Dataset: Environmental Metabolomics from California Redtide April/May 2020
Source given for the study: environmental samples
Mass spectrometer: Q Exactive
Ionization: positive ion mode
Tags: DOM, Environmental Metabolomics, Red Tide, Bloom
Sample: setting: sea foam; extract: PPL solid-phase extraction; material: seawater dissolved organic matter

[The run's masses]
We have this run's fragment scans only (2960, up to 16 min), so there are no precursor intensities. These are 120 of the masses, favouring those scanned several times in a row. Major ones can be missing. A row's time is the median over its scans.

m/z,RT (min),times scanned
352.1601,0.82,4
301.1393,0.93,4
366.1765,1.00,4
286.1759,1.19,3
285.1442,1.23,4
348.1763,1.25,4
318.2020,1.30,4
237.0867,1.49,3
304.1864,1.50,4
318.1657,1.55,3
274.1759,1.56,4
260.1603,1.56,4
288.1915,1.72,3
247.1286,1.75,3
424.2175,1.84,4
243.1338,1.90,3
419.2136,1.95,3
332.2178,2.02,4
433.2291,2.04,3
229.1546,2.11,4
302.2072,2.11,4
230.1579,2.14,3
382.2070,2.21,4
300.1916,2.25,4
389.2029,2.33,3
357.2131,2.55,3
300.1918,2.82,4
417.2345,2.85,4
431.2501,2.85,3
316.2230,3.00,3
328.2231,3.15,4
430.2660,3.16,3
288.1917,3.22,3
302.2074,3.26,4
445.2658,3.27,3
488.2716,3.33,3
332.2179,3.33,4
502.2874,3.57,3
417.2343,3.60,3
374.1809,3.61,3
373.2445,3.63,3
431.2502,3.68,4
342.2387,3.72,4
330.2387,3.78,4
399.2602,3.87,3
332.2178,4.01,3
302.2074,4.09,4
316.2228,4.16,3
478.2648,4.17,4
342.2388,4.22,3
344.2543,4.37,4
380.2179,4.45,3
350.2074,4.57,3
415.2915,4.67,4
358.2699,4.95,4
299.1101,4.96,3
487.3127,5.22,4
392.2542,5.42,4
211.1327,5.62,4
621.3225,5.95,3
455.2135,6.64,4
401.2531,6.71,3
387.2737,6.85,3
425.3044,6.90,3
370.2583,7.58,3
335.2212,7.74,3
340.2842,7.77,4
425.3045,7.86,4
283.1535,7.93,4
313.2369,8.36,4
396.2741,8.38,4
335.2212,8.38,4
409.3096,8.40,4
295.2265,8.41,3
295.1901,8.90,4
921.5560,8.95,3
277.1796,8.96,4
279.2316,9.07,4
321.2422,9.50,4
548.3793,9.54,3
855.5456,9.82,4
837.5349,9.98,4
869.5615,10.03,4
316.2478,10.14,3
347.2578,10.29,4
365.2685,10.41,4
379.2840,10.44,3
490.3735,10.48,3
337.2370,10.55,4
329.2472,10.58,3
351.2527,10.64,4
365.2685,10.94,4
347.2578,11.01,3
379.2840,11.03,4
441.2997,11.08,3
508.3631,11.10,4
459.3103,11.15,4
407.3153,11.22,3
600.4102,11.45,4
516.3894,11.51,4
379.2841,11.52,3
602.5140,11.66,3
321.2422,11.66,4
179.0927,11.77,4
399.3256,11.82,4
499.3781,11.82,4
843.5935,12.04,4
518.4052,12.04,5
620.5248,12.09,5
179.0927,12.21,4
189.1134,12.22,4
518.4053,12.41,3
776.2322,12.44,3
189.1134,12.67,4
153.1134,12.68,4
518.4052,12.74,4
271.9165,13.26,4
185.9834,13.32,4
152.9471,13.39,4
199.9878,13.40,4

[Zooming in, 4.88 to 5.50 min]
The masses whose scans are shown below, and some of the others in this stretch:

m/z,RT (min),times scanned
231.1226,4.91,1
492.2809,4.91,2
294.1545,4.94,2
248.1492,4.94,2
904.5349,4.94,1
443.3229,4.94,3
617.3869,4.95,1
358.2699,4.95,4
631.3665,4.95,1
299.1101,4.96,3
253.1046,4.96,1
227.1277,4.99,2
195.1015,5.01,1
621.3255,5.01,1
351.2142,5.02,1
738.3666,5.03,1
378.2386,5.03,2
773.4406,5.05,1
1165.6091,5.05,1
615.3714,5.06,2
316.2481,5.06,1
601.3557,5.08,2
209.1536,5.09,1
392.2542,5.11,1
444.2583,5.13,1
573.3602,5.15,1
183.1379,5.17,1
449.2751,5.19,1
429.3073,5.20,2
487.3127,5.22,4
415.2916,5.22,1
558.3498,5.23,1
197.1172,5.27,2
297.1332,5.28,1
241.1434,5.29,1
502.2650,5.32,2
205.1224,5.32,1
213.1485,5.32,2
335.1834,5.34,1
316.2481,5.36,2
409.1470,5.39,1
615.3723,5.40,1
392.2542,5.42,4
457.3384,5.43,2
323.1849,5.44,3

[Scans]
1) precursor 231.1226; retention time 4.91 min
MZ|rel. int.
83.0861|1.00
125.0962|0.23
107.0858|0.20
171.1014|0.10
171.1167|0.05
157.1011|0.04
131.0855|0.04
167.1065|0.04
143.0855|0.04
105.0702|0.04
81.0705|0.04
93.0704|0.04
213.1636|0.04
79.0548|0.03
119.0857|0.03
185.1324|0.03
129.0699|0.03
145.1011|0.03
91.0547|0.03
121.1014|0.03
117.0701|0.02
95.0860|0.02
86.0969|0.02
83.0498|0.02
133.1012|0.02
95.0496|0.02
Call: Peaks explained: 125.0962 C8H13O+, 107.0858 C8H11+, 83.0861 C6H11+. Likely formula C11H18O5 ([M+H]+, ion C11H19O5+). Confidence 0.70.

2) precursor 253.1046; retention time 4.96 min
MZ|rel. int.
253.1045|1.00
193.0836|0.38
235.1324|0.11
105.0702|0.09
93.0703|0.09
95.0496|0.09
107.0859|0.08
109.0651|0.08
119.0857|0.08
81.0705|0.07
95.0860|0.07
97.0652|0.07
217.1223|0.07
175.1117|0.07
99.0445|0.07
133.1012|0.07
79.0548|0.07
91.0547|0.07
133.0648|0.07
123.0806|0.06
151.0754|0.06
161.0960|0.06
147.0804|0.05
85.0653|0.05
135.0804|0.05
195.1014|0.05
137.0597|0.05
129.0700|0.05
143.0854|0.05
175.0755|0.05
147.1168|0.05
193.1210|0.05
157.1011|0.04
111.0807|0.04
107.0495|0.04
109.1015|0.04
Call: Elutes with scan 1, and together they fit one molecule, C11H18O5, as [M+H]+ there and [M+Na]+ here. So this ion is probably C11H18NaO5+.

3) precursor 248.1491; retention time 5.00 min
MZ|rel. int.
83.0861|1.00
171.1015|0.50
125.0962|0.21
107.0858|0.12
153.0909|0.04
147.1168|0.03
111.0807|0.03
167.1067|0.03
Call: Elutes with scan 1, and the two masses fit one molecule, C11H18O5, as [M+H]+ there and [M+NH4]+ here. That would make the ion C11H22NO5+.

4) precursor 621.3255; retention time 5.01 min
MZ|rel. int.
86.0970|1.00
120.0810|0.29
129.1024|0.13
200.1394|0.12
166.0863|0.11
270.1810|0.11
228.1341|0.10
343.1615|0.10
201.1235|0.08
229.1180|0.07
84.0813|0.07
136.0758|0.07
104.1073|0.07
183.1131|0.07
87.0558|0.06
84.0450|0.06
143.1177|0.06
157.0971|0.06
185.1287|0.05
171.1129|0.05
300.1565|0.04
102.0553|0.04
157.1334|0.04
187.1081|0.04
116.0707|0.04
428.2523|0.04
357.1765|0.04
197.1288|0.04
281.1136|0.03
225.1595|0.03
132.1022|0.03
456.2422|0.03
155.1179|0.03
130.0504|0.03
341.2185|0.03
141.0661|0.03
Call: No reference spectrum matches. No confident formula. Low-mass fragments fit 136.0758 C8H10NO+, 129.1024 C6H13N2O+, 120.0810 C8H10N+, 86.0970 C5H12N+, 84.0813 C5H10N+. Commonly read as 120.0810 (phenylalanine immonium), 86.0970 (leucine or isoleucine immonium), though other structures fit.

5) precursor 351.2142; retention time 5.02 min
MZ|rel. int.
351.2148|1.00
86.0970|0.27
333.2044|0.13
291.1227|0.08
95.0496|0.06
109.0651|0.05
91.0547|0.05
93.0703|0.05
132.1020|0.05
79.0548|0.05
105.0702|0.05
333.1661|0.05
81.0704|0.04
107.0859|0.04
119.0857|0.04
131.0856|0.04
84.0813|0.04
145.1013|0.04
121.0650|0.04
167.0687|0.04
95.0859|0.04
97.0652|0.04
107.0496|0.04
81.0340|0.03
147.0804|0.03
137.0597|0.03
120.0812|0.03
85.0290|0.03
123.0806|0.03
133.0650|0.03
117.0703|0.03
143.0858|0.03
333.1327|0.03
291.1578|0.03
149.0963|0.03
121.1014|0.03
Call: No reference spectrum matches. No confident formula. Precursor loses H2O to 333.2044. Low-mass fragments fit 109.0651 C7H9O+, 95.0496 C6H7O+, 93.0703 C7H9+, 91.0547 C7H7+, 86.0970 C5H12N+. Commonly read as 91.0547 (benzyl or tropylium), 86.0970 (leucine or isoleucine immonium), though other structures fit.

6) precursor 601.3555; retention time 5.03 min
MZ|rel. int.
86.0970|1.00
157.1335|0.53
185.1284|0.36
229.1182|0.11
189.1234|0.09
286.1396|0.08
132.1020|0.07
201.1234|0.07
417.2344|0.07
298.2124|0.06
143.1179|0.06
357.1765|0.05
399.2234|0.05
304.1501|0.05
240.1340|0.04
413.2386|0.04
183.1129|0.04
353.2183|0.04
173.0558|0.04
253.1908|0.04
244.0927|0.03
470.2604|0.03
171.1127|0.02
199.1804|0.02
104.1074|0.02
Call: Assigned product ions: 185.1284 C9H17N2O2+, 157.1335 C8H17N2O+, 86.0970 C5H12N+. Likely formula C27H48N6O9 ([M+H]+, ion C27H49N6O9+). Confidence 0.93.

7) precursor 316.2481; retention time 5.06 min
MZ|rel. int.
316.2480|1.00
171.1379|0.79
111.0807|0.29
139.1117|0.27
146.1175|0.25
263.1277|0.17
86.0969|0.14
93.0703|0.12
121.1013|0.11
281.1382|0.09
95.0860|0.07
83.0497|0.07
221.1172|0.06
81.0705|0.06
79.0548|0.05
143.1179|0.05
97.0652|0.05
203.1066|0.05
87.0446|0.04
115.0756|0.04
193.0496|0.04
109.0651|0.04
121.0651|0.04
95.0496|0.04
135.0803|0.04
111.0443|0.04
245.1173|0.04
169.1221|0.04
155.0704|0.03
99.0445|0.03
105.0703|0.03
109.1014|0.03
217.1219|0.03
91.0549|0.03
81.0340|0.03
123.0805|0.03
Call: Fragments: 171.1379 C10H19O2+, 139.1117 C9H15O+, 111.0807 C7H11O+. Ion formula probably C17H34NO4+. Confidence 0.86.

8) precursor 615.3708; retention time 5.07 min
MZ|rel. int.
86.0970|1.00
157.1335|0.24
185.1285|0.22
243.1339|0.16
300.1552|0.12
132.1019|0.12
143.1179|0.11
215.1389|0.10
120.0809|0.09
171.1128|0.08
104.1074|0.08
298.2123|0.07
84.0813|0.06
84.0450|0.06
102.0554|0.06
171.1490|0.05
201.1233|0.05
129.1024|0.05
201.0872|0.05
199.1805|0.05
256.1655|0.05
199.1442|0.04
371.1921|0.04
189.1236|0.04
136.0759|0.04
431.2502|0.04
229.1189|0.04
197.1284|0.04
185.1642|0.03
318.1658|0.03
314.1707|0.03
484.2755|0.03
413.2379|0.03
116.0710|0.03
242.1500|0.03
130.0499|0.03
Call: Assigned ions: 185.1285 C9H17N2O2+, 157.1335 C8H17N2O+, 86.0970 C5H12N+. Likely formula C28H50N6O9 ([M+H]+, ion C28H51N6O9+). Confidence 0.99.

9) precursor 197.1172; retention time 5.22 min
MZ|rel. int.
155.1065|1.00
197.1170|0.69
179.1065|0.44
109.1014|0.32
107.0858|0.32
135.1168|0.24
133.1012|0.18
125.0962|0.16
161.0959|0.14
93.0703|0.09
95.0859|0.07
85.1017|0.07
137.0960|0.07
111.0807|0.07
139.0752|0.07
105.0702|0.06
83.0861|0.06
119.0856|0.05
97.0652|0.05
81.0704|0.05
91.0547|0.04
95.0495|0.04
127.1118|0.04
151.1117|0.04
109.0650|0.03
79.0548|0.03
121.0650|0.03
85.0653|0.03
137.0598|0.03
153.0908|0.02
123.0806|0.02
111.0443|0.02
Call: [M+H]+ of C11H16O3; best candidate, uncertain: Loliolide, CC1(C)CC(O)CC2(C)OC(=O)C=C12. Confidence 0.54.
Structure candidates for C11H16O3 [M+H]+, most likely first:
0.54 Loliolide, CC1(C)CC(O)CC2(C)OC(=O)C=C12
0.03 2-acetyl-4,4,6-trimethylcyclohexane-1,3-dione, CC(=O)C1C(=O)C(C)CC(C)(C)C1=O
0.43 none of these

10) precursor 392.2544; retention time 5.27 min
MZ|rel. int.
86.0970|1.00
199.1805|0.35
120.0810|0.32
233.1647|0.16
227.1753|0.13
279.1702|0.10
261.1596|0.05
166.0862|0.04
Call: Assigned product ions: 199.1805 C11H23N2O+, 120.0810 C8H10N+, 86.0970 C5H12N+. Likely formula C21H33N3O4 ([M+H]+, ion C21H34N3O4+). Confidence 1.00. Likely class: Polypeptides.
Structure candidates for C21H33N3O4 [M+H]+, most likely first:
0.14 Leu-Leu-Phe, CC(C)CC(N)C(=O)NC(CC(C)C)C(=O)NC(Cc1ccccc1)C(=O)O
0.05 Ile-Leu-Phe, CCC(C)C(N)C(=O)NC(CC(C)C)C(=O)NC(Cc1ccccc1)C(=O)O
0.04 Ile-Ile-Phe, CCC(C)C(N)C(=O)NC(C(=O)NC(Cc1ccccc1)C(=O)O)C(C)CC
0.03 Leu-Ile-Phe, CCC(C)C(NC(=O)C(N)CC(C)C)C(=O)NC(Cc1ccccc1)C(=O)O
0.74 none of these

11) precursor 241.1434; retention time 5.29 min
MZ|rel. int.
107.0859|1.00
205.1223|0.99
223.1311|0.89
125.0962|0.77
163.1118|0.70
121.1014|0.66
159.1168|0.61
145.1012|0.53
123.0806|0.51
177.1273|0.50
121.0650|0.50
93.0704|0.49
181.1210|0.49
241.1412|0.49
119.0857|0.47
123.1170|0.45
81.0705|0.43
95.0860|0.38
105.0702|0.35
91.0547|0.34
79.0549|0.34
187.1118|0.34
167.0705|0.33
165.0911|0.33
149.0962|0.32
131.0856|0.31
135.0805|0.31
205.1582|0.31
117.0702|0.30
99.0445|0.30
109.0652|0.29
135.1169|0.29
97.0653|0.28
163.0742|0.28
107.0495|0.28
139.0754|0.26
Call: Assigned ions: 205.1223 C13H17O2+, 107.0859 C8H11+. Likely formula C13H20O4 ([M+H]+, ion C13H21O4+). Confidence 0.83.

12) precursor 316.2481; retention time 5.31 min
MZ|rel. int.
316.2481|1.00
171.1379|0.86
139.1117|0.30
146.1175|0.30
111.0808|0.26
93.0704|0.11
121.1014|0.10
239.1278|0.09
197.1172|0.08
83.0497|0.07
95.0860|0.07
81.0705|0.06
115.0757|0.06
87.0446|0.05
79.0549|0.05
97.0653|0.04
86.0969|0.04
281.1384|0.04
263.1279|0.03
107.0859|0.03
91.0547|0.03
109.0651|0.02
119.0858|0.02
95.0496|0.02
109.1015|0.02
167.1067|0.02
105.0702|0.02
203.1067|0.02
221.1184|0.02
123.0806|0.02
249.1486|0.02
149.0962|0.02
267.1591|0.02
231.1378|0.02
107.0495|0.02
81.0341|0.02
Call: Ion formula probably C17H34NO4+. Confidence 0.86.

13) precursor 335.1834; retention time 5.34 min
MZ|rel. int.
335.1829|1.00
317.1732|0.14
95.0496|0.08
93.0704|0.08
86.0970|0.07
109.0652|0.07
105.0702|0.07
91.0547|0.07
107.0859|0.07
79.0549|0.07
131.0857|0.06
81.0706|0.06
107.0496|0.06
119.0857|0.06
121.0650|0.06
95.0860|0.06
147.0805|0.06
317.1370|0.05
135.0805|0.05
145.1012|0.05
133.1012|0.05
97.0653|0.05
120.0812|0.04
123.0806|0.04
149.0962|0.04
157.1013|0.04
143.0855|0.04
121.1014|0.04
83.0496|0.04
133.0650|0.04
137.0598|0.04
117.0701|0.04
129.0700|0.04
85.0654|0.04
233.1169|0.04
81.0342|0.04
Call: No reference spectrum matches. No confident formula. Precursor loses H2O to 317.1732. Low-mass fragments fit 109.0652 C7H9O+, 105.0702 C8H9+, 95.0496 C6H7O+, 93.0704 C7H9+, 86.0970 C5H12N+. Commonly read as 86.0970 (leucine or isoleucine immonium), though other structures fit.

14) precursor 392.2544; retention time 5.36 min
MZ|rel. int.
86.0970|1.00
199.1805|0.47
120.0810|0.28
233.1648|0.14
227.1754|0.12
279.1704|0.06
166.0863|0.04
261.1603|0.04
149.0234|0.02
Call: Tentatively Leu-Leu-Phe, CC(C)CC(N)C(=O)NC(CC(C)C)C(=O)NC(Cc1ccccc1)C(=O)O or a related isomer (C21H33N3O4, [M+H]+). Confidence 0.52.
Structure candidates for C21H33N3O4 [M+H]+, most likely first:
0.21 Leu-Leu-Phe, CC(C)CC(N)C(=O)NC(CC(C)C)C(=O)NC(Cc1ccccc1)C(=O)O
0.05 Ile-Leu-Phe, CCC(C)C(N)C(=O)NC(CC(C)C)C(=O)NC(Cc1ccccc1)C(=O)O
0.05 Leu-Ile-Phe, CCC(C)C(NC(=O)C(N)CC(C)C)C(=O)NC(Cc1ccccc1)C(=O)O
0.04 Ile-Ile-Phe, CCC(C)C(N)C(=O)NC(C(=O)NC(Cc1ccccc1)C(=O)O)C(C)CC
0.65 none of these

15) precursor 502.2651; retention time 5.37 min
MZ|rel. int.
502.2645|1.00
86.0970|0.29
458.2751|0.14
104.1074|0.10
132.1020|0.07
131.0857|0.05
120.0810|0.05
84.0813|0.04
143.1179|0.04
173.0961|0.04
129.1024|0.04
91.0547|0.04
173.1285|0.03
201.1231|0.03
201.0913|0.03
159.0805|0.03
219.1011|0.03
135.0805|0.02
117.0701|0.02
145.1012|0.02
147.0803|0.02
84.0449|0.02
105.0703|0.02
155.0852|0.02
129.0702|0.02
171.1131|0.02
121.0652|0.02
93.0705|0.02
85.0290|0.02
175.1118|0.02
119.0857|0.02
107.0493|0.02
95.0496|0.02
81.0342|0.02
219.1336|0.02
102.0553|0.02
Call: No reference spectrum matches. Tentative formulas, best first: C25H36N5O6+, score 0.13. Precursor loses CO2 to 458.2751. Low-mass fragments fit 132.1020 C6H14NO2+, 120.0810 C8H10N+, 104.1074 C5H14NO+, 86.0970 C5H12N+, 84.0813 C5H10N+. Commonly read as 120.0810 (phenylalanine immonium), 104.1074 (choline), 86.0970 (leucine or isoleucine immonium), though other structures fit.

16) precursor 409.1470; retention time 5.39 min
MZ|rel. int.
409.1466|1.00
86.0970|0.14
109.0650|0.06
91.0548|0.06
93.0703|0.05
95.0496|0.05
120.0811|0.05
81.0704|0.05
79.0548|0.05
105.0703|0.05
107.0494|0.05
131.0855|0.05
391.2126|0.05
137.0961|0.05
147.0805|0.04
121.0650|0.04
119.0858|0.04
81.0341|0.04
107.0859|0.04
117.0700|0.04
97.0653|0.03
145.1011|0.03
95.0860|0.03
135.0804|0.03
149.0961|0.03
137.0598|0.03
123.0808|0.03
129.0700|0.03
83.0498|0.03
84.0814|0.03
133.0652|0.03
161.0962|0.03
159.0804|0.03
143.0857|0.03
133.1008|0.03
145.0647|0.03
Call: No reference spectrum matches. No confident formula. Low-mass fragments fit 109.0650 C7H9O+, 95.0496 C6H7O+, 93.0703 C7H9+, 91.0548 C7H7+, 86.0970 C5H12N+. Commonly read as 91.0548 (benzyl or tropylium), 86.0970 (leucine or isoleucine immonium), though other structures fit.

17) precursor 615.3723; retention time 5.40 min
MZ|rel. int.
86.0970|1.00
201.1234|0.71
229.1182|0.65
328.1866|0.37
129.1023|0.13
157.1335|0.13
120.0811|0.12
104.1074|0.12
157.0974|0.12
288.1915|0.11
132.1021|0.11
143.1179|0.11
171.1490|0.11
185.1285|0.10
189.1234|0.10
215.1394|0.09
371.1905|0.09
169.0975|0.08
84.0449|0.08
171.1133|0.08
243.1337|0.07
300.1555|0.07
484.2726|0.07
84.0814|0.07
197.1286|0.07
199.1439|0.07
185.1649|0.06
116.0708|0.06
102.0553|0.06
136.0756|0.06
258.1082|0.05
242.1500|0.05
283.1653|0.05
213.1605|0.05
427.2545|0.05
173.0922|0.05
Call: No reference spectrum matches. Tentative formulas, best first: C31H52N4NaO7+, score 0.15. Low-mass fragments fit 157.1335 C8H17N2O+, 129.1023 C6H13N2O+, 120.0811 C8H10N+, 104.1074 C5H14NO+, 86.0970 C5H12N+. Commonly read as 86.0970 (leucine or isoleucine immonium), though other structures fit.

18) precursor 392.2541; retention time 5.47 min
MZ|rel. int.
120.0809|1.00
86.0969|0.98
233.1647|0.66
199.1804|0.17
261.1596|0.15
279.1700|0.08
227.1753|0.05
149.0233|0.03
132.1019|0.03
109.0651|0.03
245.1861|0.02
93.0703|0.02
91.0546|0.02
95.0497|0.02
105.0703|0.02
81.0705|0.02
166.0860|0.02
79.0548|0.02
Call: Assigned product ions: 233.1647 C14H21N2O+, 199.1804 C11H23N2O+, 120.0809 C8H10N+, 86.0969 C5H12N+. Tentatively Phe-Leu-Ile, CCC(C)C(NC(=O)C(CC(C)C)NC(=O)C(N)Cc1ccccc1)C(=O)O or a related isomer (C21H33N3O4, [M+H]+). Confidence 0.52. Likely class: Polypeptides.

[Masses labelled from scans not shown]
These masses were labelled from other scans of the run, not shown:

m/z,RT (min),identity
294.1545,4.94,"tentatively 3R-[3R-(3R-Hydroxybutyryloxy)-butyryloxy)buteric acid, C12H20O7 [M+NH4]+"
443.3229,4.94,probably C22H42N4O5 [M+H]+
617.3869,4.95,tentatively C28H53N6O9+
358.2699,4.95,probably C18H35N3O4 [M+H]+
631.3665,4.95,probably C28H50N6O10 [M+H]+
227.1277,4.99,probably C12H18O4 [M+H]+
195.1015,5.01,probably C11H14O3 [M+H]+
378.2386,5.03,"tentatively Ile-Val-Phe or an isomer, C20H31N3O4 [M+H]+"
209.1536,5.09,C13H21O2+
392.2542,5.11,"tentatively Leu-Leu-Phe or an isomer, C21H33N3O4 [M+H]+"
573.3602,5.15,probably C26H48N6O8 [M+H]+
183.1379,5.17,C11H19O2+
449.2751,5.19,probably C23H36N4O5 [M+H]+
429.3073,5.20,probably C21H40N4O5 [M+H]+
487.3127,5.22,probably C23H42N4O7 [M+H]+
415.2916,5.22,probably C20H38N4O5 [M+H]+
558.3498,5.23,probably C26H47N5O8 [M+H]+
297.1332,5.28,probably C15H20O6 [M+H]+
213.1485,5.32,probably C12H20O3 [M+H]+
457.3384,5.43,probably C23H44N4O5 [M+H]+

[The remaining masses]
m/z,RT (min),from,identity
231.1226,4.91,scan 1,probably C11H18O5 [M+H]+
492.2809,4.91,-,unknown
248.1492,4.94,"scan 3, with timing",probably [M+NH4]+ of the molecule that gives 231.1226 (C11H18O5)
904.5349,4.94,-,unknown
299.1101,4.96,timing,probably [M+Na]+ of the molecule that gives 294.1545 (C12H20O7)
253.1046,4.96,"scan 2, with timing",probably [M+Na]+ of the molecule that gives 231.1226 (C11H18O5)
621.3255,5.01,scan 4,unknown
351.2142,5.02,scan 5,unknown
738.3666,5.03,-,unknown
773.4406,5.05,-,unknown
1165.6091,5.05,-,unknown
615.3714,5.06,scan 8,probably C28H50N6O9 [M+H]+
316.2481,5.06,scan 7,tentatively C17H34NO4+
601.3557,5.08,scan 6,probably C27H48N6O9 [M+H]+
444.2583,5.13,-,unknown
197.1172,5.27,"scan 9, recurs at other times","tentatively Loliolide, C11H16O3 [M+H]+ (perhaps background, or a peak's tail)"
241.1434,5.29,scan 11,probably C13H20O4 [M+H]+
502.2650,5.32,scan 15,unknown
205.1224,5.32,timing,probably [M+H-2H2O]+ of the molecule that gives 241.1434 (C13H20O4)
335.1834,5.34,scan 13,unknown
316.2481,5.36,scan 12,tentatively C17H34NO4+
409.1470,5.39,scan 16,unknown
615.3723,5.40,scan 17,unknown
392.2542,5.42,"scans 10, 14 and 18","tentatively Leu-Leu-Phe or an isomer, C21H33N3O4 [M+H]+"
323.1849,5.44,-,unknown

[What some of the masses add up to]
- At 4.91 min, 3 masses probably come from one molecule, C11H18O5: 231.1226 [M+H]+, 253.1046 [M+Na]+ and 248.1492 [M+NH4]+.
- At 4.94 min, 2 masses probably come from one molecule, tentatively 3R-[3R-(3R-Hydroxybutyryloxy)-butyryloxy)buteric acid (C12H20O7): 294.1545 [M+NH4]+ and 299.1101 [M+Na]+.
- At 5.29 min, 2 masses probably come from one molecule, C13H20O4: 241.1434 [M+H]+ and 205.1224 [M+H-2H2O]+.